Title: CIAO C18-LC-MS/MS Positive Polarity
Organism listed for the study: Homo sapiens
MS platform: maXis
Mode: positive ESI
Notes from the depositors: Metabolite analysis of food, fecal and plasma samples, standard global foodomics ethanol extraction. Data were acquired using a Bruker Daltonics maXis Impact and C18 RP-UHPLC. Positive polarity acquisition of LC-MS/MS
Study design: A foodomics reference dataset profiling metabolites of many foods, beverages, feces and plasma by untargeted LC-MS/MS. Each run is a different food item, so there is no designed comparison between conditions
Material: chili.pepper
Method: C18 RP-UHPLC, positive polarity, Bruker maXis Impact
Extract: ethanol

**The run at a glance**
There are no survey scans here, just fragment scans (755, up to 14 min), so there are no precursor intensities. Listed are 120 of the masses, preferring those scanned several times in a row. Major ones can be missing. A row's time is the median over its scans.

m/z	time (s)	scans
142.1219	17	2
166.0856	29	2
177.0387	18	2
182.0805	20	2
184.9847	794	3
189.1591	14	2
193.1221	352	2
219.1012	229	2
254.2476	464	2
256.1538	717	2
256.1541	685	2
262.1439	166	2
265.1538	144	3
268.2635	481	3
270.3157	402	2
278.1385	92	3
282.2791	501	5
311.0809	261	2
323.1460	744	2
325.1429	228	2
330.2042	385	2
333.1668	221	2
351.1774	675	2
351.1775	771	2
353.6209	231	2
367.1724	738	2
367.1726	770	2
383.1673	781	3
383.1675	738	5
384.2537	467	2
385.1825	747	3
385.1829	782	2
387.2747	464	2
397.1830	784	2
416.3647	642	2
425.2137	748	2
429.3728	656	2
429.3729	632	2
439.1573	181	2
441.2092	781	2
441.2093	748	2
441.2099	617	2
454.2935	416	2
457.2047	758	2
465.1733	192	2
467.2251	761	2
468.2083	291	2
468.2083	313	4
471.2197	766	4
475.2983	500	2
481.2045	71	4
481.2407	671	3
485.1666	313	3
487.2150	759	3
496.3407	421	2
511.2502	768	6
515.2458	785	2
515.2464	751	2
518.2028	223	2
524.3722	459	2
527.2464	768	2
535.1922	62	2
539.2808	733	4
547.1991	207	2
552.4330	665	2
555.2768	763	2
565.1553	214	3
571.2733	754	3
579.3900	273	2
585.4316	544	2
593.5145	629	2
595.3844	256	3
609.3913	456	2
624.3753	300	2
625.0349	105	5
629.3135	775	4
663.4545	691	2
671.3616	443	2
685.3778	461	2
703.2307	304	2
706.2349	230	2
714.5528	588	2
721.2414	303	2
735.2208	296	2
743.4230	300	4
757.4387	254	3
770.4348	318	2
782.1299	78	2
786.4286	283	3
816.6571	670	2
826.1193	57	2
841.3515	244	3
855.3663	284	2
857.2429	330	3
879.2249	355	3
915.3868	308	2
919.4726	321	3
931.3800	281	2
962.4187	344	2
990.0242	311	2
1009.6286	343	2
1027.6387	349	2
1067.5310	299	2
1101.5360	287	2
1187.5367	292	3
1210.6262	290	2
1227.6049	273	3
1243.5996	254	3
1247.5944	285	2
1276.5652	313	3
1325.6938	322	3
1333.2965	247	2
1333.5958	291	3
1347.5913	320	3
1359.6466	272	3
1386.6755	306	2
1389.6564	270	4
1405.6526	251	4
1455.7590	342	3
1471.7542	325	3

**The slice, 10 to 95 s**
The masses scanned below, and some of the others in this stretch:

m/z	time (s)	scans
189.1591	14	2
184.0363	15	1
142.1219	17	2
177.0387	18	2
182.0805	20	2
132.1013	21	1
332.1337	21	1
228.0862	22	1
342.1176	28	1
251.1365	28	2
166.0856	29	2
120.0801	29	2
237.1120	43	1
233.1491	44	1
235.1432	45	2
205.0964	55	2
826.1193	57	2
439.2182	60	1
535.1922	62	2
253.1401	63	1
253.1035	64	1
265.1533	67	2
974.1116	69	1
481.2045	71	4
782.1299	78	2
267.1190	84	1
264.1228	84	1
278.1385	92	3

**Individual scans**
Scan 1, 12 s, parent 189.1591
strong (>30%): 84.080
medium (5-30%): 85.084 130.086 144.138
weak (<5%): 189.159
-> [M+H]+, C9H20N2O2, C[N+](C)(C)CCCCC(N)C(=O)[O-], Nepsilon,nepsilon,nepsilon-trimethyllysine [level 2].
Assigned peaks: m/z 84.080 C5H10N+; m/z 130.086 C6H12NO2+ (C3H9N lost); m/z 144.138 C8H18NO+ (CH3NO lost); m/z 189.159 C9H21N2O2+ precursor

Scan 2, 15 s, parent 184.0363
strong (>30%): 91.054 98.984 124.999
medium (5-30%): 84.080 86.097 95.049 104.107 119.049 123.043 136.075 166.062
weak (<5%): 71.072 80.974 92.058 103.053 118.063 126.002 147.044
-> Tentative formulas, best first: C4H11NO5P+, score 0.25. Low-mass fragments fit 91.054 C7H7+. Often a marker: 91.054 (benzyl or tropylium); isomers are possible.

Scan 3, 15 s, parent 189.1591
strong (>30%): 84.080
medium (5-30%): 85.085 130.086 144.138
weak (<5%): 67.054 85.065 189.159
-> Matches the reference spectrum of Nepsilon,nepsilon,nepsilon-trimethyllysine. Formula C9H20N2O2, ion [M+H]+, structure C[N+](C)(C)CCCCC(N)C(=O)[O-].
Assigned peaks: m/z 67.054 C5H7+; m/z 84.080 C5H10N+; m/z 85.065 C5H9O+; m/z 130.086 C6H12NO2+ (C3H9N lost); m/z 144.138 C8H18NO+ (CH3NO lost); m/z 189.159 C9H21N2O2+ precursor

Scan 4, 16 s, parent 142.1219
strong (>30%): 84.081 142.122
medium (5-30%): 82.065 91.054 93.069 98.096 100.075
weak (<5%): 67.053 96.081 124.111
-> Composition C8H16NO+; not identified further.
Assigned peaks: m/z 82.065 C5H8N+ (C3H8O lost); m/z 84.081 C5H10N+ (C3H6O lost); m/z 93.069 C7H9+; m/z 96.081 C6H10N+ (C2H6O lost); m/z 98.096 C6H12N+ (C2H4O lost); m/z 100.075 C5H10NO+ (C3H6 lost); m/z 124.111 C8H14N+ (H2O lost); m/z 142.122 C8H16NO+ precursor

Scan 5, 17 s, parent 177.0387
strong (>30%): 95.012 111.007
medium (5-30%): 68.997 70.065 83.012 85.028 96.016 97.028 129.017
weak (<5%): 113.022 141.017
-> Low-mass fragments fit 111.007 C5H3O3+, 85.028 C4H5O2+.

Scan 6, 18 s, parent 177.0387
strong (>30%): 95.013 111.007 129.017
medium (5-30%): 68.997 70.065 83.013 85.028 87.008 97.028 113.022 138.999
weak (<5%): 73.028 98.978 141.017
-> Ion C6H9O6+, likely [M+H]+ of C6H8O6; structure open.
Assigned peaks: m/z 68.997 C3HO2+; m/z 73.028 C3H5O2+; m/z 83.013 C4H3O2+ (C2H6O4 lost); m/z 85.028 C4H5O2+ (C2H4O4 lost); m/z 87.008 C3H3O3+ (C3H6O3 lost); m/z 95.013 C5H3O2+; m/z 97.028 C5H5O2+ (CH4O4 lost); m/z 111.007 C5H3O3+; m/z 113.022 C5H5O3+ (CH2O2 + H2O lost); m/z 129.017 C5H5O4+ (CH4O2 lost)
Chance of each structure for C6H8O6 [M+H]+: Ascorbic acid, O=C1OC(C(O)CO)C(O)=C1O: 24%; 3,4,5-trihydroxy-2-(hydroxymethyl)-2,3-dihydropyran-6-one, O=C1OC(CO)C(O)C(O)=C1O: 21%; none of these: 55%

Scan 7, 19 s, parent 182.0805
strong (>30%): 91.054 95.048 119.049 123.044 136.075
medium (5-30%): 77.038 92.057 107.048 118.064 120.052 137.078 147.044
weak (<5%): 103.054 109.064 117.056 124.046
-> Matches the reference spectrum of Tyrosine. Formula C9H11NO3, ion [M+H]+, structure NC(Cc1ccc(O)cc1)C(=O)O.
Assigned peaks: m/z 77.038 C6H5+ phenyl; m/z 91.054 C7H7+ benzyl/tropylium; m/z 95.048 C6H7O+ (C3H5NO2 lost); m/z 103.054 C8H7+ (CH5NO3 lost); m/z 107.048 C7H7O+ hydroxybenzyl; m/z 109.064 C7H9O+ (C2H3NO2 lost); m/z 118.064 C8H8N+ (CH2O2 + H2O lost); m/z 119.049 C8H7O+ (CH5NO2 lost); m/z 123.044 C7H7O2+ (C2H5NO lost); m/z 136.075 C8H10NO+ tyrosine immonium; m/z 147.044 C9H7O2+ (H2O + NH3 lost)

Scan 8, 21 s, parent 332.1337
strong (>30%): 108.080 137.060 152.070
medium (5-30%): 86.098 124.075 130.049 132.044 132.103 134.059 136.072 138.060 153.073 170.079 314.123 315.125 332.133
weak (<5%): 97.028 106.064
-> [M+H]+ of C14H21NO8; a weak lead is Pyridoxine + O-Hex, Cc1ncc(COC2OC(CO)C(O)C(O)C2O)c(CO)c1O or something close to it.
Assigned peaks: m/z 106.064 C7H8N+; m/z 108.080 C7H10N+; m/z 124.075 C7H10NO+; m/z 130.049 C5H8NO3+; m/z 132.044 C8H6NO+; m/z 132.103 C6H14NO2+; m/z 134.059 C8H8NO+; m/z 137.060 C8H9O2+; m/z 152.070 C8H10NO2+; m/z 314.123 C14H20NO7+ (H2O lost); m/z 332.133 C14H22NO8+ precursor
Chance of each structure for C14H21NO8 [M+H]+: Pyridoxine + O-Hex, Cc1ncc(COC2OC(CO)C(O)C(O)C2O)c(CO)c1O: 23%; Cc1ncc(COCC2OC(O)C(O)C(O)C2O)c(CO)c1O: 6%; Cc1ncc(COC2(CO)OC(CO)C(O)C2O)c(CO)c1O: 4%; none of these: 67%

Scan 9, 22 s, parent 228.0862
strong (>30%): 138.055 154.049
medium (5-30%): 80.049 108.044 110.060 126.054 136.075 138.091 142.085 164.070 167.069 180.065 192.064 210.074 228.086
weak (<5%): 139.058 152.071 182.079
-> Composition C10H14NO5+; not identified further.
Assigned peaks: m/z 80.049 C5H6N+; m/z 108.044 C6H6NO+; m/z 110.060 C6H8NO+; m/z 126.054 C6H8NO2+; m/z 136.075 C8H10NO+ (C2H4O4 lost); m/z 138.055 C7H8NO2+ (C3H6O3 lost); m/z 138.091 C8H12NO+ (C2H2O4 lost); m/z 142.085 C7H12NO2+ (C3H2O3 lost); m/z 154.049 C7H8NO3+ (C3H6O2 lost); m/z 164.070 C9H10NO2+ (CH2O2 + H2O lost); m/z 167.069 C9H11O3+ (CH3NO2 lost); m/z 180.065 C9H10NO3+ (CH4O2 lost); m/z 192.064 C10H10NO3+ (2 H2O lost); m/z 210.074 C10H12NO4+ (H2O lost); m/z 228.086 C10H14NO5+ precursor

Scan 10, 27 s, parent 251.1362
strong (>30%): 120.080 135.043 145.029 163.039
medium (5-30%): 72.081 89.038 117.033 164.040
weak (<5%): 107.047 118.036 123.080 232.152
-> Best ion formula, uncertain: C11H20N2NaO3+. Another ion of the same compound would help confirm this. Much of the strong signal is not assigned to this ion.

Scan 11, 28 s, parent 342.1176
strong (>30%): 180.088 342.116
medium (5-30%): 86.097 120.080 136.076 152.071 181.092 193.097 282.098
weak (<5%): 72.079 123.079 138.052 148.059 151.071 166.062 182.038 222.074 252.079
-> Low-mass fragments fit 86.097 C5H12N+.

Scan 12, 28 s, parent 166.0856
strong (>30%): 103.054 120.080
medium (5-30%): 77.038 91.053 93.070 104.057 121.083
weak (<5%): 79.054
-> [M+H]+ of Phenylalanine (C9H11NO2); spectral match. NC(Cc1ccccc1)C(=O)O.
Assigned peaks: m/z 79.054 C6H7+ (C3H5NO2 lost); m/z 91.053 C7H7+ benzyl/tropylium; m/z 93.070 C7H9+ (C2H3NO2 lost); m/z 103.054 C8H7+ (CH5NO2 lost); m/z 120.080 C8H10N+ phenylalanine immonium

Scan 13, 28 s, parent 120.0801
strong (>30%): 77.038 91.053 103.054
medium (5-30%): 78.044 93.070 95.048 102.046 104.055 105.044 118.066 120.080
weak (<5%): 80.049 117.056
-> Composition C8H10N+; not identified further.
Assigned peaks: m/z 77.038 C6H5+ (C2H5N lost); m/z 80.049 C5H6N+ (C3H4 lost); m/z 91.053 C7H7+ (CH3N lost); m/z 93.070 C7H9+ (HCN lost); m/z 103.054 C8H7+ (NH3 lost); m/z 120.080 C8H10N+ precursor

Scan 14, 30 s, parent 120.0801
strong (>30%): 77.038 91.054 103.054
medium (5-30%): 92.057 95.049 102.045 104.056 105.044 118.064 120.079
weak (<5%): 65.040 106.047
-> Composition C8H10N+; not identified further.
Assigned peaks: m/z 77.038 C6H5+ (C2H5N lost); m/z 91.054 C7H7+ (CH3N lost); m/z 103.054 C8H7+ (NH3 lost); m/z 120.079 C8H10N+ precursor

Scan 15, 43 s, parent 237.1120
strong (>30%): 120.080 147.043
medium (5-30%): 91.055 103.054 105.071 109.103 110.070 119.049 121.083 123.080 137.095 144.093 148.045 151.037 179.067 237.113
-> Precursor loses C6H10O4 to 91.055. Low-mass fragments fit 120.080 C8H10N+, 103.054 C8H7+, 91.055 C7H7+. Often a marker: 120.080 (phenylalanine immonium), 91.055 (benzyl or tropylium); isomers are possible.

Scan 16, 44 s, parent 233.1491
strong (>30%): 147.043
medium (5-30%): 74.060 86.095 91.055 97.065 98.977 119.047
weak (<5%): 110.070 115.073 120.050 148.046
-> Composition C10H21N2O4+; not identified further. A better scan would help confirm this. Much of the strong signal is not assigned to this ion.

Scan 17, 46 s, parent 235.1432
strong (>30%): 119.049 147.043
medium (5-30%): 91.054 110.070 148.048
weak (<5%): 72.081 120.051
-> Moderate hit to Coumaroyl putrescin, NCCCCNC(=O)C=Cc1ccc(O)cc1; C13H18N2O2 as [M+H]+. The formula is firmer than the structure.
Assigned peaks: m/z 91.054 C7H7+; m/z 119.049 C8H7O+; m/z 147.043 C9H7O2+ (C4H12N2 lost)

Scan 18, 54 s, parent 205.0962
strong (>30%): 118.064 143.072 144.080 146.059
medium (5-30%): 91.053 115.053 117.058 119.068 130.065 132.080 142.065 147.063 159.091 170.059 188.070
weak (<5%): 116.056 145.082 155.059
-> C11H12N2O2, seen as [M+H]+. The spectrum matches Tryptophan, c1cccc2c(CC(N)C(=O)O)c[nH]c12 (MSI level 2).
Assigned peaks: m/z 91.053 C7H7+; m/z 115.053 C9H7+ (C2H6N2O2 lost); m/z 118.064 C8H8N+ (C3H5NO2 lost); m/z 130.065 C9H8N+ indolylmethyl (quinolinium); m/z 132.080 C9H10N+ (C2H3NO2 lost); m/z 142.065 C10H8N+ (CH5NO2 lost); m/z 144.080 C10H10N+ (CH3NO2 lost); m/z 146.059 C9H8NO+ (C2H5NO lost); m/z 159.091 C10H11N2+ tryptophan immonium; m/z 170.059 C11H8NO+ (H2O + NH3 lost); m/z 188.070 C11H10NO2+ (NH3 lost)

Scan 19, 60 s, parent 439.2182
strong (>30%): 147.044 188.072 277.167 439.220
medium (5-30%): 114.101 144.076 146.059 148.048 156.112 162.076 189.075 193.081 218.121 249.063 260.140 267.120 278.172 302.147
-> Ion C20H31N4O7+, likely [M+H]+ of C20H30N4O7; structure open.
Assigned peaks: m/z 114.101 C5H12N3+; m/z 144.076 C5H10N3O2+; m/z 146.059 C9H8NO+; m/z 147.044 C9H7O2+; m/z 156.112 C7H14N3O+; m/z 162.076 C6H12NO4+; m/z 193.081 C6H13N2O5+; m/z 302.147 C16H20N3O3+; m/z 439.220 C20H31N4O7+ precursor
Chance of each structure for C20H30N4O7 [M+H]+: N=C(N)NCCCCNC(=O)C=Cc1ccc(OC2OC(CO)C(O)C(O)C2O)cc1 (in silico): 18%; N=C(N)NCCCCNC(=O)C=Cc1ccccc1OC1OC(CO)C(O)C(O)C1O (in silico): 3%; none of these: 79%

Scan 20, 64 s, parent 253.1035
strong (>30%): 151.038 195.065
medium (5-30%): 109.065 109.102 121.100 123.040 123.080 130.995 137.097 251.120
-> Low-mass fragments fit 137.097 C9H13O+, 109.102 C8H13+, 109.065 C7H9O+.

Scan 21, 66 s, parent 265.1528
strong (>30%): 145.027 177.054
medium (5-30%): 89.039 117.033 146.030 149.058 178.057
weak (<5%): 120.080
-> C14H20N2O3, seen as [M+H]+. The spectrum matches Feruloylputrescine, COc1cc(C=CC(=O)NCCCCN)ccc1O (MSI level 2).
Assigned peaks: m/z 89.039 C7H5+; m/z 117.033 C8H5O+; m/z 145.027 C9H5O2+; m/z 149.058 C9H9O2+; m/z 177.054 C10H9O3+ feruloyl acylium

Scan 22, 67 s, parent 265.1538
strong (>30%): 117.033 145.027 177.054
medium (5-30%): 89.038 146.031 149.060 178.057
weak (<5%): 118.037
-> [M+H]+, C14H20N2O3, COc1cc(C=CC(=O)NCCCCN)ccc1O, Feruloylputrescine [level 2].
Assigned peaks: m/z 89.038 C7H5+; m/z 117.033 C8H5O+; m/z 145.027 C9H5O2+; m/z 149.060 C9H9O2+; m/z 177.054 C10H9O3+ feruloyl acylium

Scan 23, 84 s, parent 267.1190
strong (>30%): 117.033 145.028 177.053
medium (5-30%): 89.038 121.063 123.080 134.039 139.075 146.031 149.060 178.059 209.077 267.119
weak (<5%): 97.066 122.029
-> Low-mass fragments fit 89.038 C7H5+.

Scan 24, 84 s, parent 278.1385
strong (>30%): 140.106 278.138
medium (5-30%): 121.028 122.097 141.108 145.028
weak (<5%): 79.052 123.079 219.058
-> Ion C15H20NO4+, likely [M+H]+ of C15H19NO4; structure open.
Assigned peaks: m/z 121.028 C7H5O2+; m/z 122.097 C8H12N+; m/z 123.079 C8H11O+; m/z 140.106 C8H14NO+; m/z 145.028 C9H5O2+; m/z 278.138 C15H20NO4+ precursor

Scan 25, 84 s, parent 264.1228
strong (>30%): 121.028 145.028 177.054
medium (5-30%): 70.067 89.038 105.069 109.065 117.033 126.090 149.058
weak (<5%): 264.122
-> Composition C14H18NO4+; not identified further.
Assigned peaks: m/z 89.038 C7H5+; m/z 105.069 C8H9+; m/z 109.065 C7H9O+; m/z 117.033 C8H5O+; m/z 121.028 C7H5O2+; m/z 126.090 C7H12NO+; m/z 145.028 C9H5O2+; m/z 149.058 C9H9O2+; m/z 177.054 C10H9O3+ (C4H9NO lost); m/z 264.122 C14H18NO4+ precursor

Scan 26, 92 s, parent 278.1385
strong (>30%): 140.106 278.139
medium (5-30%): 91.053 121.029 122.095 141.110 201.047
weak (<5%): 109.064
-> Ion C15H20NO4+, likely [M+H]+ of C15H19NO4; structure open.
Assigned peaks: m/z 91.053 C7H7+; m/z 121.029 C7H5O2+; m/z 122.095 C8H12N+; m/z 140.106 C8H14NO+; m/z 278.139 C15H20NO4+ precursor

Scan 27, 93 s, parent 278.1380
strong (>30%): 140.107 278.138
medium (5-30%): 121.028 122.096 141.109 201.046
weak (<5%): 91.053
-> Ion C15H20NO4+, likely [M+H]+ of C15H19NO4; structure open.
Assigned peaks: m/z 91.053 C7H7+; m/z 121.028 C7H5O2+; m/z 122.096 C8H12N+; m/z 140.107 C8H14NO+; m/z 278.138 C15H20NO4+ precursor

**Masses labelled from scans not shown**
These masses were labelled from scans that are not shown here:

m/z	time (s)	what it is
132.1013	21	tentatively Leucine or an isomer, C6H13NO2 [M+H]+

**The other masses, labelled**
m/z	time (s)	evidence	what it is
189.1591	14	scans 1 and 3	putatively Nepsilon,nepsilon,nepsilon-trimethyllysine, C9H20N2O2 [M+H]+
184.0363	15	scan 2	no label
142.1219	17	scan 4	C8H16NO+
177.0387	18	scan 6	probably C6H8O6 [M+H]+
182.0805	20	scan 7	putatively Tyrosine, C9H11NO3 [M+H]+
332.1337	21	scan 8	tentatively Pyridoxine + O-Hex or an isomer, C14H21NO8 [M+H]+
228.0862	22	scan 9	C10H14NO5+
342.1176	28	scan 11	no label
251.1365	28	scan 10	tentatively C11H20N2NaO3+ (the spectrum may be mixed)
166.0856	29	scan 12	putatively Phenylalanine, C9H11NO2 [M+H]+
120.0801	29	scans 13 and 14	C8H10N+
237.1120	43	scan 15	no label
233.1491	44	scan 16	probably C10H21N2O4+ (the spectrum may be mixed)
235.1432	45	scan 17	tentatively Coumaroyl putrescin or an isomer, C13H18N2O2 [M+H]+
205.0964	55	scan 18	putatively Tryptophan, C11H12N2O2 [M+H]+
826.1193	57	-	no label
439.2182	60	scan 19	probably C20H30N4O7 [M+H]+
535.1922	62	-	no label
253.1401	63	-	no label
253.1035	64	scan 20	no label
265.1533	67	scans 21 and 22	putatively Feruloylputrescine, C14H20N2O3 [M+H]+
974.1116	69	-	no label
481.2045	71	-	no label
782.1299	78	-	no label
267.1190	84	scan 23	no label
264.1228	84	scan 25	C14H18NO4+
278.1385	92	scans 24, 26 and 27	probably C15H19NO4 [M+H]+